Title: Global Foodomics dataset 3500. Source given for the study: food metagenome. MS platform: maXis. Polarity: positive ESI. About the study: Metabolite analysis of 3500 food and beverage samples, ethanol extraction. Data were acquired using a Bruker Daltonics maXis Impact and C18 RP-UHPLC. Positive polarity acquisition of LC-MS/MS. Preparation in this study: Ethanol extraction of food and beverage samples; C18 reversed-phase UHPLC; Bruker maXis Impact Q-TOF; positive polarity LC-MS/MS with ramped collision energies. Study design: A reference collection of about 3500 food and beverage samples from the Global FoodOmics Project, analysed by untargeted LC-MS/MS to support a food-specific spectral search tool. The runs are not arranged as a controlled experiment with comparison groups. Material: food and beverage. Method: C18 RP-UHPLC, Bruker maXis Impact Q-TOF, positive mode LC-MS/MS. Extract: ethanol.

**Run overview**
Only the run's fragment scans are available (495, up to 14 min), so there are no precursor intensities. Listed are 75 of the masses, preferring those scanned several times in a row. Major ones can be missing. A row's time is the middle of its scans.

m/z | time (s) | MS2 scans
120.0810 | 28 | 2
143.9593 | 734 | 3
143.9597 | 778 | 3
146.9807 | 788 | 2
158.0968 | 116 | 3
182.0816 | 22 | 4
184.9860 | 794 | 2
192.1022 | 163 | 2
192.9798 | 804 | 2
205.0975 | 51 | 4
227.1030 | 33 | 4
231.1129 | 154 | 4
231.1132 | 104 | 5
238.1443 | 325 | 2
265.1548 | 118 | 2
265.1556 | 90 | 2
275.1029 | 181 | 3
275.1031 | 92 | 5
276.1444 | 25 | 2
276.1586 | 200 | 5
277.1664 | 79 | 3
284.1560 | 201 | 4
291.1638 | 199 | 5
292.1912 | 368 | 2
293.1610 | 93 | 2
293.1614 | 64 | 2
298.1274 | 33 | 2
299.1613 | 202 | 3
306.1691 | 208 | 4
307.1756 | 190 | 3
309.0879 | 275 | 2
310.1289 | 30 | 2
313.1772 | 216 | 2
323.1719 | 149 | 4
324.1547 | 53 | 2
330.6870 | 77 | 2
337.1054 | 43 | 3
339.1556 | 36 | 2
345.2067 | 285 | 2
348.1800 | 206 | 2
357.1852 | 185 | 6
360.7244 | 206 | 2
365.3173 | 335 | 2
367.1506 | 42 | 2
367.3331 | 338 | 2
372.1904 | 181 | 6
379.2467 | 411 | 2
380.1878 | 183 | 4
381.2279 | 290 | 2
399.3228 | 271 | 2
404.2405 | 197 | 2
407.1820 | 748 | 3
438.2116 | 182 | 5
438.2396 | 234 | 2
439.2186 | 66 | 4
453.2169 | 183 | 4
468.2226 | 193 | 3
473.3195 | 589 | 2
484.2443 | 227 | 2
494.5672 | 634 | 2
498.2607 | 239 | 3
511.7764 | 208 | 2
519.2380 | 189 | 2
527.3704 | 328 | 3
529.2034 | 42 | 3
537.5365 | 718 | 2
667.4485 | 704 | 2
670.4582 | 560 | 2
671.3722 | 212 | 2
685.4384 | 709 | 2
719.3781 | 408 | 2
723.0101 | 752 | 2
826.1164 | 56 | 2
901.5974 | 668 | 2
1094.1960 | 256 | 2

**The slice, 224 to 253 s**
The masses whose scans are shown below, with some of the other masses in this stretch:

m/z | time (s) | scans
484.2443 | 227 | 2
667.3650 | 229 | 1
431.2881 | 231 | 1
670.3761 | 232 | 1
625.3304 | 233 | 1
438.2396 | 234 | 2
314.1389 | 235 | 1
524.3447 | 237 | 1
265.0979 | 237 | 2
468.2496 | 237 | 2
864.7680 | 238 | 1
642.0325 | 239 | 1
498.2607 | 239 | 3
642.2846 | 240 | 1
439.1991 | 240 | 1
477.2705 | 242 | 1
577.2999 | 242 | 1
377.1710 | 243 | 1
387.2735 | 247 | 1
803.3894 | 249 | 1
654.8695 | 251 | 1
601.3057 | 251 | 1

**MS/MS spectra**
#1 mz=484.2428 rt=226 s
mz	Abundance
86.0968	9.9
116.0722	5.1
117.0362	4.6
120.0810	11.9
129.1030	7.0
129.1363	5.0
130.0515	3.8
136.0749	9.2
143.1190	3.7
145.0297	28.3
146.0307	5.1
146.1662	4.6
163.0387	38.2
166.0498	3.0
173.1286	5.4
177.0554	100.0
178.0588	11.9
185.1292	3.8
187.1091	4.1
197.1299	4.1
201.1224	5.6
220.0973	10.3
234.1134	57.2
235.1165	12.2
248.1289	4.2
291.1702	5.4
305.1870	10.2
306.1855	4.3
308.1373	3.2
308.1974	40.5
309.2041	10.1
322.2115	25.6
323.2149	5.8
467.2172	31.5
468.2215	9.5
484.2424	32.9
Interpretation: The ion is C26H34N3O6+. Estimated probability 1.00.
Peaks:
  86.0968 C5H12N+
  120.0810 C8H10N+
  129.1030 C6H13N2O+
  145.0297 C9H5O2+
  146.1662 C7H20N3+
  163.0387 C9H7O3+
  173.1286 C8H17N2O2+
  177.0554 C10H9O3+
  187.1091 C8H15N2O3+
  197.1299 C10H17N2O2+
  220.0973 C12H14NO3+
  234.1134 C13H16NO3+
  248.1289 C14H18NO3+
  291.1702 C16H23N2O3+
  305.1870 C17H25N2O3+
  306.1855 C21H24NO+
  308.1974 C16H26N3O3+
  467.2172 C26H31N2O6+ (NH3 lost)
  484.2424 C26H34N3O6+ (precursor)

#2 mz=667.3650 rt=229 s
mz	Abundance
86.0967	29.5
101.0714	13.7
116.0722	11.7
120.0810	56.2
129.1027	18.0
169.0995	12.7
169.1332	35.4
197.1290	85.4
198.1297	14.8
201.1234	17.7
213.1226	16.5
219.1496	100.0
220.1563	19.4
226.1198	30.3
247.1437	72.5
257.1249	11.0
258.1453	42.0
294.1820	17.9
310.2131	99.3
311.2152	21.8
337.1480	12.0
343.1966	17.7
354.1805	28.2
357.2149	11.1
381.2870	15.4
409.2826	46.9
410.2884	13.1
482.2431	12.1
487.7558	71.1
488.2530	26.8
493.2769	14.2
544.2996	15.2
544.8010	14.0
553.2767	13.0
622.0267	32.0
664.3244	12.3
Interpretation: Small ions: 129.1027 C6H13N2O+, 120.0810 C8H10N+, 101.0714 C4H9N2O+, 86.0967 C5H12N+. Possible markers: 120.0810 (phenylalanine immonium), 86.0967 (leucine or isoleucine immonium).

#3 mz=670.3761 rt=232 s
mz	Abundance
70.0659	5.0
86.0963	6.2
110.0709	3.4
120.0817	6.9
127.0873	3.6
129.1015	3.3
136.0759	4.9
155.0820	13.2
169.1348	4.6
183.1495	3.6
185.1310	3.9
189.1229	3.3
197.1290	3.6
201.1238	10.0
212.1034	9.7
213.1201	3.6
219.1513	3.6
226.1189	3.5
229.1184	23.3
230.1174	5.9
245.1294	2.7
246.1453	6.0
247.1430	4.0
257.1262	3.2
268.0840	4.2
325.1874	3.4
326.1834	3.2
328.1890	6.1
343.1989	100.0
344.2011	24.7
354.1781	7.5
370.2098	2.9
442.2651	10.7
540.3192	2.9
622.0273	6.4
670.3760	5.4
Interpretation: Small ions: 155.0820 C7H11N2O2+, 120.0817 C8H10N+, 86.0963 C5H12N+, 70.0659 C4H8N+.

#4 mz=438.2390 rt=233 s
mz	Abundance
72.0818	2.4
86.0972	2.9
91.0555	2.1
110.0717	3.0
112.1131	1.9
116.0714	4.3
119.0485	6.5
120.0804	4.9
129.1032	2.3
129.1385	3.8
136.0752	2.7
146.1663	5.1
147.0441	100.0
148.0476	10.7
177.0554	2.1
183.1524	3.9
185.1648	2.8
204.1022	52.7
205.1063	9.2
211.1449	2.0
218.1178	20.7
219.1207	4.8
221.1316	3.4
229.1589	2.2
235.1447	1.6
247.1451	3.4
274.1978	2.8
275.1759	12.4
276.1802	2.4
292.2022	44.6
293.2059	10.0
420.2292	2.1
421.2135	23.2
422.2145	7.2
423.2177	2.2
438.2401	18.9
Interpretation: The ion is C25H32N3O4+. Estimated probability 1.00.
Peaks:
  116.0714 C5H10NO2+
  120.0804 C8H10N+
  146.1663 C7H20N3+
  147.0441 C9H7O2+
  204.1022 C12H14NO2+
  218.1178 C13H16NO2+
  275.1759 C16H23N2O2+
  292.2022 C16H26N3O2+
  421.2135 C25H29N2O4+ (NH3 lost)
  438.2401 C25H32N3O4+ (precursor)

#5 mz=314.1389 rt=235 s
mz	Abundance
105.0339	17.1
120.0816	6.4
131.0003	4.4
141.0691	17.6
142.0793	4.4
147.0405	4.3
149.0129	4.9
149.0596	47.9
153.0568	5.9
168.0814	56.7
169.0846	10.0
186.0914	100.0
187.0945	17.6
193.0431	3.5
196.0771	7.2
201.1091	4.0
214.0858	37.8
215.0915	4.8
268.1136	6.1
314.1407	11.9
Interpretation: Tentative composition C18H20NO4+. Estimated probability 0.62.
Peaks:
  105.0339 C7H5O+
  120.0816 C8H10N+
  149.0596 C9H9O2+
  168.0814 C12H10N+
  186.0914 C12H12NO+
  196.0771 C13H10NO+
  214.0858 C13H12NO2+
  314.1407 C18H20NO4+ (precursor)
Ranked candidates for C18H19NO4 [M+H]+:
  2-(2-benzoyloxyethylamino)ethyl benzoate, O=C(OCCNCCOC(=O)c1ccccc1)c1ccccc1 0.06
  2-[benzoyl(2-hydroxyethyl)amino]ethyl benzoate, O=C(OCCN(CCO)C(=O)c1ccccc1)c1ccccc1 0.04
  2-(2-benzamidoethoxy)ethyl benzoate, O=C(NCCOCCOC(=O)c1ccccc1)c1ccccc1 0.04
  not listed 0.86

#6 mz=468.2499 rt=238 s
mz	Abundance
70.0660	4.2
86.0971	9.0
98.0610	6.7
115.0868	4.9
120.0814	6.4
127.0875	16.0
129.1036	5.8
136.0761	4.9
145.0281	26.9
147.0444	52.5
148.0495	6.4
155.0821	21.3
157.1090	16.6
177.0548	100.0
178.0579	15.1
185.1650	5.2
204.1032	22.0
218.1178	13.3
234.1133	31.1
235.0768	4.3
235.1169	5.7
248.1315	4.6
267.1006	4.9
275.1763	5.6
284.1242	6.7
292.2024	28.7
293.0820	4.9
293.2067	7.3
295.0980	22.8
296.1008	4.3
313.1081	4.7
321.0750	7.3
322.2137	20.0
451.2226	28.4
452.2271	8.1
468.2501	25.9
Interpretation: The ion is C26H34N3O5+. Estimated probability 1.00.
Peaks:
  70.0660 C4H8N+
  86.0971 C5H12N+
  98.0610 C5H8NO+
  115.0868 C5H11N2O+
  120.0814 C8H10N+
  127.0875 C6H11N2O+
  136.0761 C8H10NO+
  145.0281 C9H5O2+
  147.0444 C9H7O2+
  155.0821 C7H11N2O2+
  177.0548 C10H9O3+
  185.1650 C10H21N2O+
  204.1032 C12H14NO2+
  218.1178 C13H16NO2+
  234.1133 C13H16NO3+
  235.0768 C16H11O2+
  275.1763 C16H23N2O2+
  284.1242 C12H18N3O5+
  292.2024 C16H26N3O2+
  293.0820 C18H13O4+
  295.0980 C18H15O4+
  313.1081 C18H17O5+
  322.2137 C17H28N3O3+
  451.2226 C26H31N2O5+ (NH3 lost)
  468.2501 C26H34N3O5+ (precursor)

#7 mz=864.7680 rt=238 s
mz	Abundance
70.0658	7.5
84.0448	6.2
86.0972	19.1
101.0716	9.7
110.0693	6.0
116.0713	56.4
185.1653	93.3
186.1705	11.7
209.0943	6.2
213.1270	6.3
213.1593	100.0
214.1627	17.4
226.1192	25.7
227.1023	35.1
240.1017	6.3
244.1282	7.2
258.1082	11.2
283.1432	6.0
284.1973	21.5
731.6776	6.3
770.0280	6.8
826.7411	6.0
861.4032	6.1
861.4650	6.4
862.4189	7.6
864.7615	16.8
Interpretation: Small ions: 116.0713 C5H10NO2+, 101.0716 C4H9N2O+, 86.0972 C5H12N+, 84.0448 C4H6NO+, 70.0658 C4H8N+. Possible markers: 86.0972 (leucine or isoleucine immonium).

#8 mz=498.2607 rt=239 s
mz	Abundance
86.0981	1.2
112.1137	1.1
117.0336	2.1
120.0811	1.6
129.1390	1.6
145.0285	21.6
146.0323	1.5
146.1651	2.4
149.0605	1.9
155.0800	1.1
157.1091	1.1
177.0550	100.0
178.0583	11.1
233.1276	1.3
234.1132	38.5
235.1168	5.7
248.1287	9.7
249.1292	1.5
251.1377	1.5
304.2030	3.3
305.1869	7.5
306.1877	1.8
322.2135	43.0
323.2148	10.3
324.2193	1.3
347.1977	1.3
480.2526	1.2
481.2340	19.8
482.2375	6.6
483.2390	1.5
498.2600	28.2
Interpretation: The ion is C27H36N3O6+. Estimated probability 1.00.
Peaks:
  145.0285 C9H5O2+
  177.0550 C10H9O3+
  234.1132 C13H16NO3+
  248.1287 C14H18NO3+
  305.1869 C17H25N2O3+
  322.2135 C17H28N3O3+
  481.2340 C27H33N2O6+ (NH3 lost)
  498.2600 C27H36N3O6+ (precursor)

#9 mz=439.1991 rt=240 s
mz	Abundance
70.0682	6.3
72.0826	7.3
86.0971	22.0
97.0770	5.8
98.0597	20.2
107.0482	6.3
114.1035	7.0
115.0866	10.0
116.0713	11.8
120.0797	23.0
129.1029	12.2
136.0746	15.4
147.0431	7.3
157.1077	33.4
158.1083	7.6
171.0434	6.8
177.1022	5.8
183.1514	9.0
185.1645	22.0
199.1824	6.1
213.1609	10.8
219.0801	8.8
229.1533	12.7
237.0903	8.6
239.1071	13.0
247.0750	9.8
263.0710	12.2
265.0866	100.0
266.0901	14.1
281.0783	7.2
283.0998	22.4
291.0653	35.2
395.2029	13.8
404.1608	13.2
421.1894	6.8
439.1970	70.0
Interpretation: [M+H]+ of C23H26N4O5; a weak lead is NC(N)=NCCCCNC(=O)C1c2cc(C=CC(=O)O)ccc2OC1c1ccc(O)cc1 or something close to it. Estimated probability 0.50.
Peaks:
  86.0971 C5H12N+
  97.0770 C5H9N2+
  98.0597 C5H8NO+
  114.1035 C5H12N3+
  115.0866 C5H11N2O+
  116.0713 C5H10NO2+
  129.1029 C6H13N2O+
  136.0746 C6H8N4+•
  177.1022 C10H13N2O+
  213.1609 C11H21N2O2+
  219.0801 C16H11O+
  239.1071 C16H15O2+
  263.0710 C17H11O3+
  265.0866 C17H13O3+
  283.0998 C20H13NO+•
  291.0653 C18H11O4+
  404.1608 C23H22N3O4+ (H2O + NH3 lost)
  421.1894 C23H25N4O4+ (H2O lost)
  439.1970 C23H27N4O5+ (precursor)
Ranked candidates for C23H26N4O5 [M+H]+:
  NC(N)=NCCCCNC(=O)C1c2cc(C=CC(=O)O)ccc2OC1c1ccc(O)cc1 0.38
  NC(N)=NCCCCNC(=O)C=Cc1ccc2c(c1)C(C(=O)O)C(c1ccc(O)cc1)O2 0.07
  N=C(N)NCCCCNC(=O)C1C(=Cc2ccc(O)cc2)C(=O)OC1c1ccc(O)cc1 (in silico) 0.03
  not listed 0.52

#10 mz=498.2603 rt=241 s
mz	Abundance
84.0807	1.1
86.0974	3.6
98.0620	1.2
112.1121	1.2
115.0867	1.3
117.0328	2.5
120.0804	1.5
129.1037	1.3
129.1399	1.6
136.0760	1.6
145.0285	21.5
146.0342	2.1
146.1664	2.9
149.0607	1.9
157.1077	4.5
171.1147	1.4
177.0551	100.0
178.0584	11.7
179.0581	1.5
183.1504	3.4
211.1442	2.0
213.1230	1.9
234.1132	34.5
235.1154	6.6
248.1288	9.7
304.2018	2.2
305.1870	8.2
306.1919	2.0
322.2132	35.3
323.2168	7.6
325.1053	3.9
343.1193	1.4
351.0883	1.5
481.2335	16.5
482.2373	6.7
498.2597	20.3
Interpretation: The ion is C27H36N3O6+. Estimated probability 1.00.
Peaks:
  145.0285 C9H5O2+
  177.0551 C10H9O3+
  234.1132 C13H16NO3+
  248.1288 C14H18NO3+
  305.1870 C17H25N2O3+
  322.2132 C17H28N3O3+
  481.2335 C27H33N2O6+ (NH3 lost)
  498.2597 C27H36N3O6+ (precursor)

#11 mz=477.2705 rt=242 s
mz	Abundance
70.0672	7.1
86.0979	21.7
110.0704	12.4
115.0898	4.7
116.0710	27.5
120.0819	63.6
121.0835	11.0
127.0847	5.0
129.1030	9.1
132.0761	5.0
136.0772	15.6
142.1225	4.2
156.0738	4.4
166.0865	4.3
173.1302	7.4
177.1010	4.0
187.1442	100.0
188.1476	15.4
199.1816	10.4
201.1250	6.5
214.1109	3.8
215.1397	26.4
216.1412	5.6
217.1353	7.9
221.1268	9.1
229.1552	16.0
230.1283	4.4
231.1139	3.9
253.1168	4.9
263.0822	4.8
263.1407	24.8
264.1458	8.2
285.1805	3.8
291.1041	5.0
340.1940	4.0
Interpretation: C24H37N4O6+; most likely C24H36N4O6 as [M+H]+. No structure assigned. Estimated probability 0.93.
Peaks:
  116.0710 C5H10NO2+
  120.0819 C8H10N+
  129.1030 C6H13N2O+
  132.0761 C4H10N3O2+
  142.1225 C8H16NO+
  166.0865 C9H12NO2+
  187.1442 C9H19N2O2+
  199.1816 C11H23N2O+
  215.1397 C10H19N2O3+
  229.1552 C11H21N2O3+
  263.1407 C14H19N2O3+
Ranked candidates for C24H36N4O6 [M+H]+:
  CCC(C)C(NC(=O)C(N)C(C)O)C(=O)NC(Cc1ccccc1)C(=O)N1CCCC1C(=O)O (in silico) 0.13
  CC(C)CC(NC(=O)C(N)C(C)O)C(=O)NC(Cc1ccccc1)C(=O)N1CCCC1C(=O)O (in silico) 0.08
  not listed 0.79

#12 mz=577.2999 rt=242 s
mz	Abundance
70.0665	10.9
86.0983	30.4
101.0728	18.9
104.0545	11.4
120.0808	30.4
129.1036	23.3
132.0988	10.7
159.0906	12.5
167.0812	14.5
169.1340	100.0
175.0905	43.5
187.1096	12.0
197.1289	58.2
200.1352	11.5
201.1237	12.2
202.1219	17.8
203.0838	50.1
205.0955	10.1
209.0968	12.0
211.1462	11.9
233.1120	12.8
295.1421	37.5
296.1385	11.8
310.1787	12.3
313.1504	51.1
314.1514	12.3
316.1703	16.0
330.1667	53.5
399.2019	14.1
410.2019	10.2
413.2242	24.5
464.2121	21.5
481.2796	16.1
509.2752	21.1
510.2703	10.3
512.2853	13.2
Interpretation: Small ions: 169.1340 C9H17N2O+, 120.0808 C8H10N+. Possible markers: 120.0808 (phenylalanine immonium).

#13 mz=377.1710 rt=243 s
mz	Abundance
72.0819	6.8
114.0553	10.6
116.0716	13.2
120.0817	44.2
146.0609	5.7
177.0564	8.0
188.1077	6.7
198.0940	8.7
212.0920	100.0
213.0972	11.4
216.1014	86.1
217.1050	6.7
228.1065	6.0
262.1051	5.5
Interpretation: Tentative composition C19H25N2O6+. Estimated probability 0.51.
Peaks:
  72.0819 C4H10N+
  114.0553 C5H8NO2+
  116.0716 C5H10NO2+
  120.0817 C8H10N+
  146.0609 C9H8NO+
  188.1077 C12H14NO+
  212.0920 C10H14NO4+

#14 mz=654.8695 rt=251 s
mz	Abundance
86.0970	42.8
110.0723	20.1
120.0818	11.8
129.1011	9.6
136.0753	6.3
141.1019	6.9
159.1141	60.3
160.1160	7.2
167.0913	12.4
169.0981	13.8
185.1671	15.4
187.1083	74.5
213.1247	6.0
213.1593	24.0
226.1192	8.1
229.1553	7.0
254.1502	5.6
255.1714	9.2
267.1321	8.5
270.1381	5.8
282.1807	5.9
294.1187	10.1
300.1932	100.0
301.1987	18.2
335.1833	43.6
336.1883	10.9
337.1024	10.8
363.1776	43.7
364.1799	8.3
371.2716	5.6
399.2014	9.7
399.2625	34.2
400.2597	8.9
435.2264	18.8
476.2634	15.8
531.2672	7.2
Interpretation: Small ions: 120.0818 C8H10N+, 86.0970 C5H12N+. Possible markers: 86.0970 (leucine or isoleucine immonium).

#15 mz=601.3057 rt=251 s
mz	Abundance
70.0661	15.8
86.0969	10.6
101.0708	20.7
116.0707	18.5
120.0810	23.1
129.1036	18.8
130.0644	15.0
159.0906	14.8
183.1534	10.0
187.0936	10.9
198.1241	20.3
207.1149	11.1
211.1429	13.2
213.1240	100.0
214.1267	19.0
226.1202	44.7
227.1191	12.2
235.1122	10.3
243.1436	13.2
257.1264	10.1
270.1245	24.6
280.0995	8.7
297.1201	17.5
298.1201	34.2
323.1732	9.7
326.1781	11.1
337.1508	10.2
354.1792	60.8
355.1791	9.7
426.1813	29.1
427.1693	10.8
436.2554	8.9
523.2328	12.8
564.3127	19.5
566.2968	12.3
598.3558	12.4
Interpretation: Small ions: 120.0810 C8H10N+, 116.0707 C5H10NO2+, 101.0708 C4H9N2O+, 86.0969 C5H12N+. Possible markers: 120.0810 (phenylalanine immonium).

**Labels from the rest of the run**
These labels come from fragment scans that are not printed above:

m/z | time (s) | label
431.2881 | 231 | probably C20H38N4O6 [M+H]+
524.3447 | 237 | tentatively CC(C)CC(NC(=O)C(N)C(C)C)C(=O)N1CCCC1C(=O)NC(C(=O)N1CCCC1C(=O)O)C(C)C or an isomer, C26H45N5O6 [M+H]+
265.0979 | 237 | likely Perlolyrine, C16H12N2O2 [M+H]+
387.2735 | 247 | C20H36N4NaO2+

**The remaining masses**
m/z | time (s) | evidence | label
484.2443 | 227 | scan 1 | C26H34N3O6+
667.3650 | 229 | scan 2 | unlabelled
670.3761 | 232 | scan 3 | unlabelled
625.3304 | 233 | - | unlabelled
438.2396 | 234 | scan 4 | C25H32N3O4+
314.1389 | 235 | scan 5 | tentatively C18H20NO4+
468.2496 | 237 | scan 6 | C26H34N3O5+
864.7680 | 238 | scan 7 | unlabelled
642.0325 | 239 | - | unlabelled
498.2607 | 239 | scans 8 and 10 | C27H36N3O6+
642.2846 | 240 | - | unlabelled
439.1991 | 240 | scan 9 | tentatively NC(N)=NCCCCNC(=O)C1c2cc(C=CC(=O)O)ccc2OC1c1ccc(O)cc1 or an isomer, C23H26N4O5 [M+H]+
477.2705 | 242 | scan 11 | probably C24H36N4O6 [M+H]+
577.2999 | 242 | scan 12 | unlabelled
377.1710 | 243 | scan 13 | tentatively C19H25N2O6+
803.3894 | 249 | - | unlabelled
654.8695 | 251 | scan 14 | unlabelled
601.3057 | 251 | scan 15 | unlabelled